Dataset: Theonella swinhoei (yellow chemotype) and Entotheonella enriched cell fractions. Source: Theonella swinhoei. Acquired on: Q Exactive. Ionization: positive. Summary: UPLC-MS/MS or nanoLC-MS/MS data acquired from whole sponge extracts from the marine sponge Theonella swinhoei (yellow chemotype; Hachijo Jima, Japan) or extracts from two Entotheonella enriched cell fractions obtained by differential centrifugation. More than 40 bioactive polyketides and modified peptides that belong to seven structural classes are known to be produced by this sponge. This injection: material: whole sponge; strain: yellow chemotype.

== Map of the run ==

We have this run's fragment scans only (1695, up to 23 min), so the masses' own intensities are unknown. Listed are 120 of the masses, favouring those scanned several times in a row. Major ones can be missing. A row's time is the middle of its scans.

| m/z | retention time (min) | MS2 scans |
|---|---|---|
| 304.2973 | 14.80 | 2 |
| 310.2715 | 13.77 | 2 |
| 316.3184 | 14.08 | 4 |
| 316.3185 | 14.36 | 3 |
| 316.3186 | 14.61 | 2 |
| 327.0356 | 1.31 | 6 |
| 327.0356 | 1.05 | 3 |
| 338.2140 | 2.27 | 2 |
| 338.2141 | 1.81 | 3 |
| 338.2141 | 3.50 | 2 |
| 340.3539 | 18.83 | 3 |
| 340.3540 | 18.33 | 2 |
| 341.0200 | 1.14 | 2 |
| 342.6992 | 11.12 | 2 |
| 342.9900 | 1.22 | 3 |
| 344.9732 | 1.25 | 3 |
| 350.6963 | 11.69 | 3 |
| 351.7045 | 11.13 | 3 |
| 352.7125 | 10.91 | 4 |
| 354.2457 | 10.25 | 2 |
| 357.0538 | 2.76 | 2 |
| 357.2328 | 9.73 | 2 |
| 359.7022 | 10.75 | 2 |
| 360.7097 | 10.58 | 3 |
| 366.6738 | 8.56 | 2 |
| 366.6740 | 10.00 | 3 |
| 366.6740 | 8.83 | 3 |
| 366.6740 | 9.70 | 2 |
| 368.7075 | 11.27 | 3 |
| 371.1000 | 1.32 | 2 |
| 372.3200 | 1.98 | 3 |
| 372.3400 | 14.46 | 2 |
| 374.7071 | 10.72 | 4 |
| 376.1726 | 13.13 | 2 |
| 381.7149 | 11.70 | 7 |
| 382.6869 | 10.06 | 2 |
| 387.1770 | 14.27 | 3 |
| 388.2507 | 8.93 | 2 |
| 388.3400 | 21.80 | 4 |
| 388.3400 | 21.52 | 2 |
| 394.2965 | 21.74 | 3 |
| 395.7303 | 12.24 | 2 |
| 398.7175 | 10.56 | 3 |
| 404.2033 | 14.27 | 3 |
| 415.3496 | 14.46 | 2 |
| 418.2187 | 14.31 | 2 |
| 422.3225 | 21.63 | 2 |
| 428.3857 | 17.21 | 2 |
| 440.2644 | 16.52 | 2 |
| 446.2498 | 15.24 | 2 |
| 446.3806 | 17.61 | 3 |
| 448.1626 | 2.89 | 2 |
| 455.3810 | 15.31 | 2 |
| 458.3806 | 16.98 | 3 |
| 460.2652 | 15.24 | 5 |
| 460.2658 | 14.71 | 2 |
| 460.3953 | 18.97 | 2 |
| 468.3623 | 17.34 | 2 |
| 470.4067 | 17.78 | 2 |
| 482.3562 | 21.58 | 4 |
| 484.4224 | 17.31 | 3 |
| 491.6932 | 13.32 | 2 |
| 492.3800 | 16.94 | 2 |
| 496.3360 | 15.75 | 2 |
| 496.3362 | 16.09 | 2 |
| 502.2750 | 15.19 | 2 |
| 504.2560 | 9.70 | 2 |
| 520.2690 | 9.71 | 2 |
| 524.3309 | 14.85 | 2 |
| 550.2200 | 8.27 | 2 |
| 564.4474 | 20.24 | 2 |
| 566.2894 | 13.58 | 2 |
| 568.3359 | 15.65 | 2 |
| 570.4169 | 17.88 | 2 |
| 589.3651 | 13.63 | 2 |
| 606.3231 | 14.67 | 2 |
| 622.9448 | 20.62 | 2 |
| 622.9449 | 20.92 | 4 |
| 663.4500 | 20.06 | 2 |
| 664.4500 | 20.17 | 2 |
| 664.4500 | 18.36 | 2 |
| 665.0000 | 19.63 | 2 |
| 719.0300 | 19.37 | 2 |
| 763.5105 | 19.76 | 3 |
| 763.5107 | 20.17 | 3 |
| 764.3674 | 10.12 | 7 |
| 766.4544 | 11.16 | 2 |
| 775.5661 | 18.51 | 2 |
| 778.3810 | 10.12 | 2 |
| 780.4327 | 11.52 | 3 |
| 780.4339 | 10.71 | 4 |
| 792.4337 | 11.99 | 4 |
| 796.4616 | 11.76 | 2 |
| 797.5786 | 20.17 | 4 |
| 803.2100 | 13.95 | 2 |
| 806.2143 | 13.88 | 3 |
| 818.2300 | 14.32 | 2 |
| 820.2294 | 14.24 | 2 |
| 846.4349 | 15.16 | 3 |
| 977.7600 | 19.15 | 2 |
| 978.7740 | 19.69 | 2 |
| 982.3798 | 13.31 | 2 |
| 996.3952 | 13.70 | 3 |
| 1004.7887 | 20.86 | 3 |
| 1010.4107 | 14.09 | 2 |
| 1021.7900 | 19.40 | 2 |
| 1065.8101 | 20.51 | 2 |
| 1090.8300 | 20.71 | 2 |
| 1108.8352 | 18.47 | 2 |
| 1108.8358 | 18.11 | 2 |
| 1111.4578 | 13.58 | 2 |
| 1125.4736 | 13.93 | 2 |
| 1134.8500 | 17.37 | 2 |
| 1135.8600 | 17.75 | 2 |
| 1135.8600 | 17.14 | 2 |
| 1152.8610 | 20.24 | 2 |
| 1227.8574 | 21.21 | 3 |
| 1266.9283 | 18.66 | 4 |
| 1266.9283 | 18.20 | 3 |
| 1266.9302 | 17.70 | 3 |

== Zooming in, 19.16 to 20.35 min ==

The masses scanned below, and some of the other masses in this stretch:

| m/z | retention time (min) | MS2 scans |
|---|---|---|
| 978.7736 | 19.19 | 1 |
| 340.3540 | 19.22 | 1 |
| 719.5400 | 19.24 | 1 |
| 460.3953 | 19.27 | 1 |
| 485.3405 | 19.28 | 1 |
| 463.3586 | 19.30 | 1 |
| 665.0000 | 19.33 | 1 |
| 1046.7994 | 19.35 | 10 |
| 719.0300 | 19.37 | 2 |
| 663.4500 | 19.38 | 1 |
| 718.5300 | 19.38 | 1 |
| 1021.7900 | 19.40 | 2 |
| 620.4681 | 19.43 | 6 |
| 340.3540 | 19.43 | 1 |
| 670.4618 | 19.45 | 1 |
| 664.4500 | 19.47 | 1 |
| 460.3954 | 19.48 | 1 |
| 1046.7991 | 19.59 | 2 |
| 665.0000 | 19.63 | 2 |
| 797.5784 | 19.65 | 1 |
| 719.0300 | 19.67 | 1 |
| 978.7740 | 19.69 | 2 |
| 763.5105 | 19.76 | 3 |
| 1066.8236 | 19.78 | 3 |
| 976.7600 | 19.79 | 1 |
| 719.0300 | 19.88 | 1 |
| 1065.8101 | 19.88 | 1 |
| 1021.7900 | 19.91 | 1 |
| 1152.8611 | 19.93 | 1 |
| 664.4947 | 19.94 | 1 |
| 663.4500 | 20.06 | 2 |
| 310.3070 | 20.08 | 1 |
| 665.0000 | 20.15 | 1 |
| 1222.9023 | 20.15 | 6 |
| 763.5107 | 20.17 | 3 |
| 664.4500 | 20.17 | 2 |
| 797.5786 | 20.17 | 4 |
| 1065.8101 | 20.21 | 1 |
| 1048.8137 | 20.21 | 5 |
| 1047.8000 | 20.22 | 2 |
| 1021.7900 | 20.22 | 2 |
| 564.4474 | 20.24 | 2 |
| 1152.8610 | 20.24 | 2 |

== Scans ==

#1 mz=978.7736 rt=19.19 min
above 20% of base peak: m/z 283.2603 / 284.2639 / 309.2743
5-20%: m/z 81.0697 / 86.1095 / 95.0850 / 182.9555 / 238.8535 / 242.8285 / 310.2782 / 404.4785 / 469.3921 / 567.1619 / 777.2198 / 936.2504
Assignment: Fragments with one fitting formula: 95.0850 C7H11+, 81.0697 C6H9+. No formula scored well. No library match.

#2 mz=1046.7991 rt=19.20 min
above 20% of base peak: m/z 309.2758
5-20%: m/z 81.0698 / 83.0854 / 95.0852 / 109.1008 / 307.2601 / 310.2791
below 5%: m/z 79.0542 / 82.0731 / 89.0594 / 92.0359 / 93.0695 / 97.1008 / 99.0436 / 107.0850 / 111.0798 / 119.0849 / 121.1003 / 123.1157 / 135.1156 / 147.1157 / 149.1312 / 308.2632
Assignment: Fragments with one fitting formula: 109.1008 C8H13+, 95.0852 C7H11+, 83.0854 C6H11+, 81.0698 C6H9+. No formula scored well. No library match.

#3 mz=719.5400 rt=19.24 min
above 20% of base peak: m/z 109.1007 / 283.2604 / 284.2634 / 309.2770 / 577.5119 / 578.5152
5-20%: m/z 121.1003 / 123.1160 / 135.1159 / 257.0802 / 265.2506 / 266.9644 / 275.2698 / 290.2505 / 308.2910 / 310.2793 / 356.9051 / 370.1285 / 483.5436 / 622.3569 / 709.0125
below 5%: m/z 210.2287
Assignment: Fragments with one fitting formula: 135.1159 C10H15+, 123.1160 C9H15+, 121.1003 C9H13+, 109.1007 C8H13+. No formula scored well. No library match.

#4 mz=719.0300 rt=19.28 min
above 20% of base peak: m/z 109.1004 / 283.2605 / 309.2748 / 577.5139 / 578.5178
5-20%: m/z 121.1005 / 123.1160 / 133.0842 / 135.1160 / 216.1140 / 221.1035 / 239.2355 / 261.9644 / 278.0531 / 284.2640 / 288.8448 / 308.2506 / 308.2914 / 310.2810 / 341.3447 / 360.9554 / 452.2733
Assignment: Fragments with one fitting formula: 135.1160 C10H15+, 123.1160 C9H15+, 121.1005 C9H13+, 109.1004 C8H13+. No formula scored well. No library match.

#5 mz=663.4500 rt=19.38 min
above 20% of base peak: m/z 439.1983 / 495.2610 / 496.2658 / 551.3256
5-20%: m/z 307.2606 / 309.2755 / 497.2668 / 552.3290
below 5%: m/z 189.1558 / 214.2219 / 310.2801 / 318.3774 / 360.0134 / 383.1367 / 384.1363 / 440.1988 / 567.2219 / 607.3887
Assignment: [M+H]+ of C42H63O4P; probably Tris(2,4-di-tert-butylphenyl)phosphate, CC(C)(C)c1ccc(OP(=O)(Oc2ccc(C(C)(C)C)cc2C(C)(C)C)Oc2ccc(C(C)(C)C)cc2C(C)(C)C)c(C(C)(C)C)c1 or a near isomer. Class: Organic phosphoric acids and derivatives.
Assigned peaks:
  439.1983: C26H32O4P+
  495.2610: C30H40O4P+ (C12H24 lost)
  551.3256: C34H48O4P+ (C8H16 lost)
Possible structures for C42H63O4P [M+H]+ (probability):
  Tris(2,4-di-tert-butylphenyl)phosphate, CC(C)(C)c1ccc(OP(=O)(Oc2ccc(C(C)(C)C)cc2C(C)(C)C)Oc2ccc(C(C)(C)C)cc2C(C)(C)C)c(C(C)(C)C)c1, p=0.41
  none of these, p=0.59

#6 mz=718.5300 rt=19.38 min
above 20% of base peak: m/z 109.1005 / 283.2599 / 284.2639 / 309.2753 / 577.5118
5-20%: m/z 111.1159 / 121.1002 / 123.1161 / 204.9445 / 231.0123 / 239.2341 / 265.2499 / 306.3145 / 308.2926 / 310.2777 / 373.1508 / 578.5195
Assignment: Lipid: PE 34:1 (C39H76NO8P, [M+H]+). Sum composition; the individual chains are not resolved.
Assigned peaks:
  109.1005: C8H13+
  111.1159: C8H15+
  121.1002: C9H13+
  123.1161: C9H15+
  265.2499: C18H33O+
  283.2599: C18H35O2+
  306.3145: C21H40N+
  308.2926: C20H38NO+
  309.2753: C20H37O2+

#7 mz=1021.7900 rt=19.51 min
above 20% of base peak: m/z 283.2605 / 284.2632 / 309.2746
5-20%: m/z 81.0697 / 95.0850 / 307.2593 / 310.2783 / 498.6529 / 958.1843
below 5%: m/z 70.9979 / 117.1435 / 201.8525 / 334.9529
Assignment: Fragments with one fitting formula: 95.0850 C7H11+, 81.0697 C6H9+. No formula scored well. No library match.

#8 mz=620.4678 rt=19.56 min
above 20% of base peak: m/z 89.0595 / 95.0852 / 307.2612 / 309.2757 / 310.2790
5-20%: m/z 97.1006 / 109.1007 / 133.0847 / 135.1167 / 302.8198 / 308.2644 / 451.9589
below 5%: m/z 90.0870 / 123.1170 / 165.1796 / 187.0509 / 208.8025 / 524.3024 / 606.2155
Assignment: Ion C33H66NO9+, likely [M+NH4]+ of C33H62O9; structure open.
Assigned peaks:
  95.0852: C7H11+
  97.1006: C7H13+
  109.1007: C8H13+
  123.1170: C9H15+
  135.1167: C10H15+
  307.2612: C20H35O2+
  309.2757: C20H37O2+
Possible structures for C33H62O9 [M+NH4]+ (probability):
  CCCCCCCCC=CCCCCCCCC(=O)OCCOCC(OCCO)C1CCC(OCCO)C1OCCO, p=0.11
  none of these, p=0.89

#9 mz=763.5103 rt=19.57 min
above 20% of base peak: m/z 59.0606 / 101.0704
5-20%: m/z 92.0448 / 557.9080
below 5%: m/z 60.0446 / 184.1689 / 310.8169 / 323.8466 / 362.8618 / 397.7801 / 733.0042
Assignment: Fragments with one fitting formula: 101.0704 C4H9N2O+, 59.0606 C2H7N2+. No formula scored well. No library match.

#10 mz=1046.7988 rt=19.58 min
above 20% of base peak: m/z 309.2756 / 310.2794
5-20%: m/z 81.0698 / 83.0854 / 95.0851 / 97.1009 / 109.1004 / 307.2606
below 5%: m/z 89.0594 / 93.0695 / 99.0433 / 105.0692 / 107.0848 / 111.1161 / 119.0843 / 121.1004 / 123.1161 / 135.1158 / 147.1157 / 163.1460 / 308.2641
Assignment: Fragments with one fitting formula: 109.1004 C8H13+, 97.1009 C7H13+, 95.0851 C7H11+, 83.0854 C6H11+, 81.0698 C6H9+. No formula scored well. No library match.

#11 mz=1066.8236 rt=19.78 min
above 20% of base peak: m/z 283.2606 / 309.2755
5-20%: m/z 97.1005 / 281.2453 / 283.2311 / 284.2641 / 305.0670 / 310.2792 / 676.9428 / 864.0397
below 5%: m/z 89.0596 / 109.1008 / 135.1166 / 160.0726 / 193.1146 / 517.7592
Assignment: Ion C58H116NO15+, likely [M+NH4]+ of C58H112O15; structure open.
Assigned peaks:
  97.1005: C7H13+
  109.1008: C8H13+
  135.1166: C10H15+
  281.2453: C18H33O2+
  283.2606: C18H35O2+
  309.2755: C20H37O2+
Possible structures for C58H112O15 [M+NH4]+ (probability):
  CCCCCCCCC=CCCCCCCCC(=O)OCCOCCOCCOCCOCCOCCOCCOCCOCCOCCOCCOCCOC(=O)CCCCCCCCCCCCCCC (in silico), p=0.18
  none of these, p=0.82

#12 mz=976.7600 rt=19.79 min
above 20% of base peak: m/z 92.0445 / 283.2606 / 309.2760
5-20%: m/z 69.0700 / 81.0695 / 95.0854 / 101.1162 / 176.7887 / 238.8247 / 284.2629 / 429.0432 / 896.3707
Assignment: Fragments with one fitting formula: 95.0854 C7H11+, 81.0695 C6H9+, 69.0700 C5H9+. No formula scored well. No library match.

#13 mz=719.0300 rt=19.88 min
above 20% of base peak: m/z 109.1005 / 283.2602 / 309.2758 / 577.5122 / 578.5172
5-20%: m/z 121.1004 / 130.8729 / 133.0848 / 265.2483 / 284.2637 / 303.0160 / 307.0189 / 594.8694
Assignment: Fragments with one fitting formula: 121.1004 C9H13+, 109.1005 C8H13+. No formula scored well. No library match.

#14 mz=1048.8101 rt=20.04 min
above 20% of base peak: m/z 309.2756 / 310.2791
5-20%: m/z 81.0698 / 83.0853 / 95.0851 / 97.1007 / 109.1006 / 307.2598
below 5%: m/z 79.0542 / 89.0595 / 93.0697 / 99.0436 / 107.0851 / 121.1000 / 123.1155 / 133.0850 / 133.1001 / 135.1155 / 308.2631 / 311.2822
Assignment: Ion C58H114NO14+, likely [M+NH4]+ of C58H110O14; structure open.
Assigned peaks:
  81.0698: C6H9+
  83.0853: C6H11+
  93.0697: C7H9+
  95.0851: C7H11+
  97.1007: C7H13+
  109.1006: C8H13+
  307.2598: C20H35O2+
  309.2756: C20H37O2+
Possible structures for C58H110O14 [M+NH4]+ (probability):
  CCCCCCCCC=CCCCCCCCC(=O)OCCOCCOCCOCCOCCOCCOCCOCCOCCOCCOCCOC(=O)CCCCCCCC=CCCCCCCCC (in silico), p=0.20
  none of these, p=0.80

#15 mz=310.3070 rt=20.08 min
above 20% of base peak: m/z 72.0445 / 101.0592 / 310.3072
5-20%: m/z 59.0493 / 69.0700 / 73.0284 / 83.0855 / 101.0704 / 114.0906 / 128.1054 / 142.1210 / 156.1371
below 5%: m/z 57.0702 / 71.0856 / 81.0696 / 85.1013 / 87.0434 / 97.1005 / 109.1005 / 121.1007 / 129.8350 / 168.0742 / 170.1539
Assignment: Likely the lipid FA 18:1 amide of dimethylamine (C20H39NO, [M+H]+).
Assigned peaks:
  57.0702: C4H9+
  59.0493: C3H7O+
  69.0700: C5H9+
  72.0445: C3H6NO+
  83.0855: C6H11+
  97.1005: C7H13+
  114.0906: C6H12NO+ (C14H28 lost)
  128.1054: C7H14NO+ (C13H26 lost)
  142.1210: C8H16NO+ (C12H24 lost)
  156.1371: C9H18NO+ (C11H22 lost)
  310.3072: precursor

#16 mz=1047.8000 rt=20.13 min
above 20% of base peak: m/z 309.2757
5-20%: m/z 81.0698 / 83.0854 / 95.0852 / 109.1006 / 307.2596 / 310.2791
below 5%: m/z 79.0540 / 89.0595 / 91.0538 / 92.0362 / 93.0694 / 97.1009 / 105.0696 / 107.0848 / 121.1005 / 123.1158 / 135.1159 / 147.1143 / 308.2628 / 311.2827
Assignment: Fragments with one fitting formula: 109.1006 C8H13+, 95.0852 C7H11+, 83.0854 C6H11+, 81.0698 C6H9+. No formula scored well. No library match.

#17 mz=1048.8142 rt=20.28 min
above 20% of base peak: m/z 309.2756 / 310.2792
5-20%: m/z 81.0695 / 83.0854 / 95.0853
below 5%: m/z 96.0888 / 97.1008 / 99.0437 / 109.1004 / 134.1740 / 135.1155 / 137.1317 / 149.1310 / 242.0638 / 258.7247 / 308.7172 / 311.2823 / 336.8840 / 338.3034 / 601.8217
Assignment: Ion C58H114NO14+, likely [M+NH4]+ of C58H110O14; structure open.
Assigned peaks:
  81.0695: C6H9+
  83.0854: C6H11+
  95.0853: C7H11+
  309.2756: C20H37O2+
Possible structures for C58H110O14 [M+NH4]+ (probability):
  CCCCCCCCC=CCCCCCCCC(=O)OCCOCCOCCOCCOCCOCCOCCOCCOCCOCCOCCOC(=O)CCCCCCCC=CCCCCCCCC (in silico), p=0.20
  none of these, p=0.80

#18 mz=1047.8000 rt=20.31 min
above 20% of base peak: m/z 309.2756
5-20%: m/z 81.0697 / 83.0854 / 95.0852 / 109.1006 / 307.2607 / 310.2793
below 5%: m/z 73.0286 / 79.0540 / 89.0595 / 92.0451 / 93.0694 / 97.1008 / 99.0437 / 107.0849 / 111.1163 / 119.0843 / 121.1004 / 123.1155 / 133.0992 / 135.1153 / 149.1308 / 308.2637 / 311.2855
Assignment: Fragments with one fitting formula: 109.1006 C8H13+, 95.0852 C7H11+, 83.0854 C6H11+, 81.0697 C6H9+. No formula scored well. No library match.

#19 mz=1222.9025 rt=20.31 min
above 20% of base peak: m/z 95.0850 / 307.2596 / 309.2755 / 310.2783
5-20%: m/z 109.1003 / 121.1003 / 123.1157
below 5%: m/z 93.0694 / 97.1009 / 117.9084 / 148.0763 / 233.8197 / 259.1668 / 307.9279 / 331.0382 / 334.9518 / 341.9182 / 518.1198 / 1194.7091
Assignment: Ion C66H128NO18+, likely [2M+NH4]+ of C33H62O9; structure open. Another ion of the same compound would help confirm this.
Assigned peaks:
  95.0850: C7H11+
  109.1003: C8H13+
  121.1003: C9H13+
  123.1157: C9H15+
  307.2596: C20H35O2+
  309.2755: C20H37O2+

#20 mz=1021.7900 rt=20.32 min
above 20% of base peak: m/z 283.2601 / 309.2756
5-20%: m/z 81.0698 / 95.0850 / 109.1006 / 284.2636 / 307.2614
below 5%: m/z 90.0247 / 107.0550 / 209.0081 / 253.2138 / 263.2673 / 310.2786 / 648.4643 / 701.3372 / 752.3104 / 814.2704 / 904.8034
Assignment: Fragments with one fitting formula: 109.1006 C8H13+, 95.0850 C7H11+, 81.0698 C6H9+. No formula scored well. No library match.

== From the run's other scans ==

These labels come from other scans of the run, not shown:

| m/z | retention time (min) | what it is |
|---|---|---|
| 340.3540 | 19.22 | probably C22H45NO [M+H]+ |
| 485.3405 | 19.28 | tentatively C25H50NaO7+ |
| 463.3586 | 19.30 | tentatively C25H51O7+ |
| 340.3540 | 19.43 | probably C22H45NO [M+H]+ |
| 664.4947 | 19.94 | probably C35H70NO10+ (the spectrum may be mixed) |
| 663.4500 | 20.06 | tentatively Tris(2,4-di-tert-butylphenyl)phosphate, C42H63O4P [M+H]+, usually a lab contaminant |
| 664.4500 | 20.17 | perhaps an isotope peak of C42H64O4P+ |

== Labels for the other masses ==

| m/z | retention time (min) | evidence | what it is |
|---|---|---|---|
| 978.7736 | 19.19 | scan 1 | unknown |
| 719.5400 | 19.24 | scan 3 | unknown |
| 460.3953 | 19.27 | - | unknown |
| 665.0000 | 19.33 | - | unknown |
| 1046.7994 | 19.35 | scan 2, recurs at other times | unknown (perhaps background, or a peak's tail) |
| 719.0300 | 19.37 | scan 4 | unknown |
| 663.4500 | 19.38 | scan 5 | likely Tris(2,4-di-tert-butylphenyl)phosphate or an isomer, C42H63O4P [M+H]+, usually a lab contaminant |
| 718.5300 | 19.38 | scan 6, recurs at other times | PE 34:1, C39H76NO8P [M+H]+ (perhaps background, or a peak's tail) |
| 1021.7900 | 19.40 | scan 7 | unknown |
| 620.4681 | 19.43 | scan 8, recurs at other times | probably C33H62O9 [M+NH4]+ (perhaps background, or a peak's tail) |
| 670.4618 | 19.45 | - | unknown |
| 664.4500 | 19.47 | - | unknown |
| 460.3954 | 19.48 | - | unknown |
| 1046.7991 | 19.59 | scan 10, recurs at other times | unknown (perhaps background, or a peak's tail) |
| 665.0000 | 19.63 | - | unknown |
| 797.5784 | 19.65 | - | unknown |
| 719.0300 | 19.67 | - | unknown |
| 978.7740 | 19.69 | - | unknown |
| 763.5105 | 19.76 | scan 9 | unknown |
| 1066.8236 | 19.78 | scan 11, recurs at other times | probably C58H112O15 [M+NH4]+ (perhaps background, or a peak's tail) |
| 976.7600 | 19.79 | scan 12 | unknown |
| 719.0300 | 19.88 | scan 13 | unknown |
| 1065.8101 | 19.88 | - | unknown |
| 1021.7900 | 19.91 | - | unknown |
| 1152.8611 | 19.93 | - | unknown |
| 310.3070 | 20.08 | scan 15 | likely FA 18:1 amide of dimethylamine, C20H39NO [M+H]+, usually a lab contaminant |
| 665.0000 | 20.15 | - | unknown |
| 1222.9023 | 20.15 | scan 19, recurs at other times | probably C33H62O9 [2M+NH4]+ (perhaps background, or a peak's tail) |
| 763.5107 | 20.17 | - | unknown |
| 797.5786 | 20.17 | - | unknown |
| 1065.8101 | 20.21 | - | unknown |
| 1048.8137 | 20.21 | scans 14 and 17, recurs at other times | probably C58H110O14 [M+NH4]+ (perhaps background, or a peak's tail) |
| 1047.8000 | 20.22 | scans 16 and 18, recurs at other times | unknown (perhaps background, or a peak's tail) |
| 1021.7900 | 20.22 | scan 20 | unknown |
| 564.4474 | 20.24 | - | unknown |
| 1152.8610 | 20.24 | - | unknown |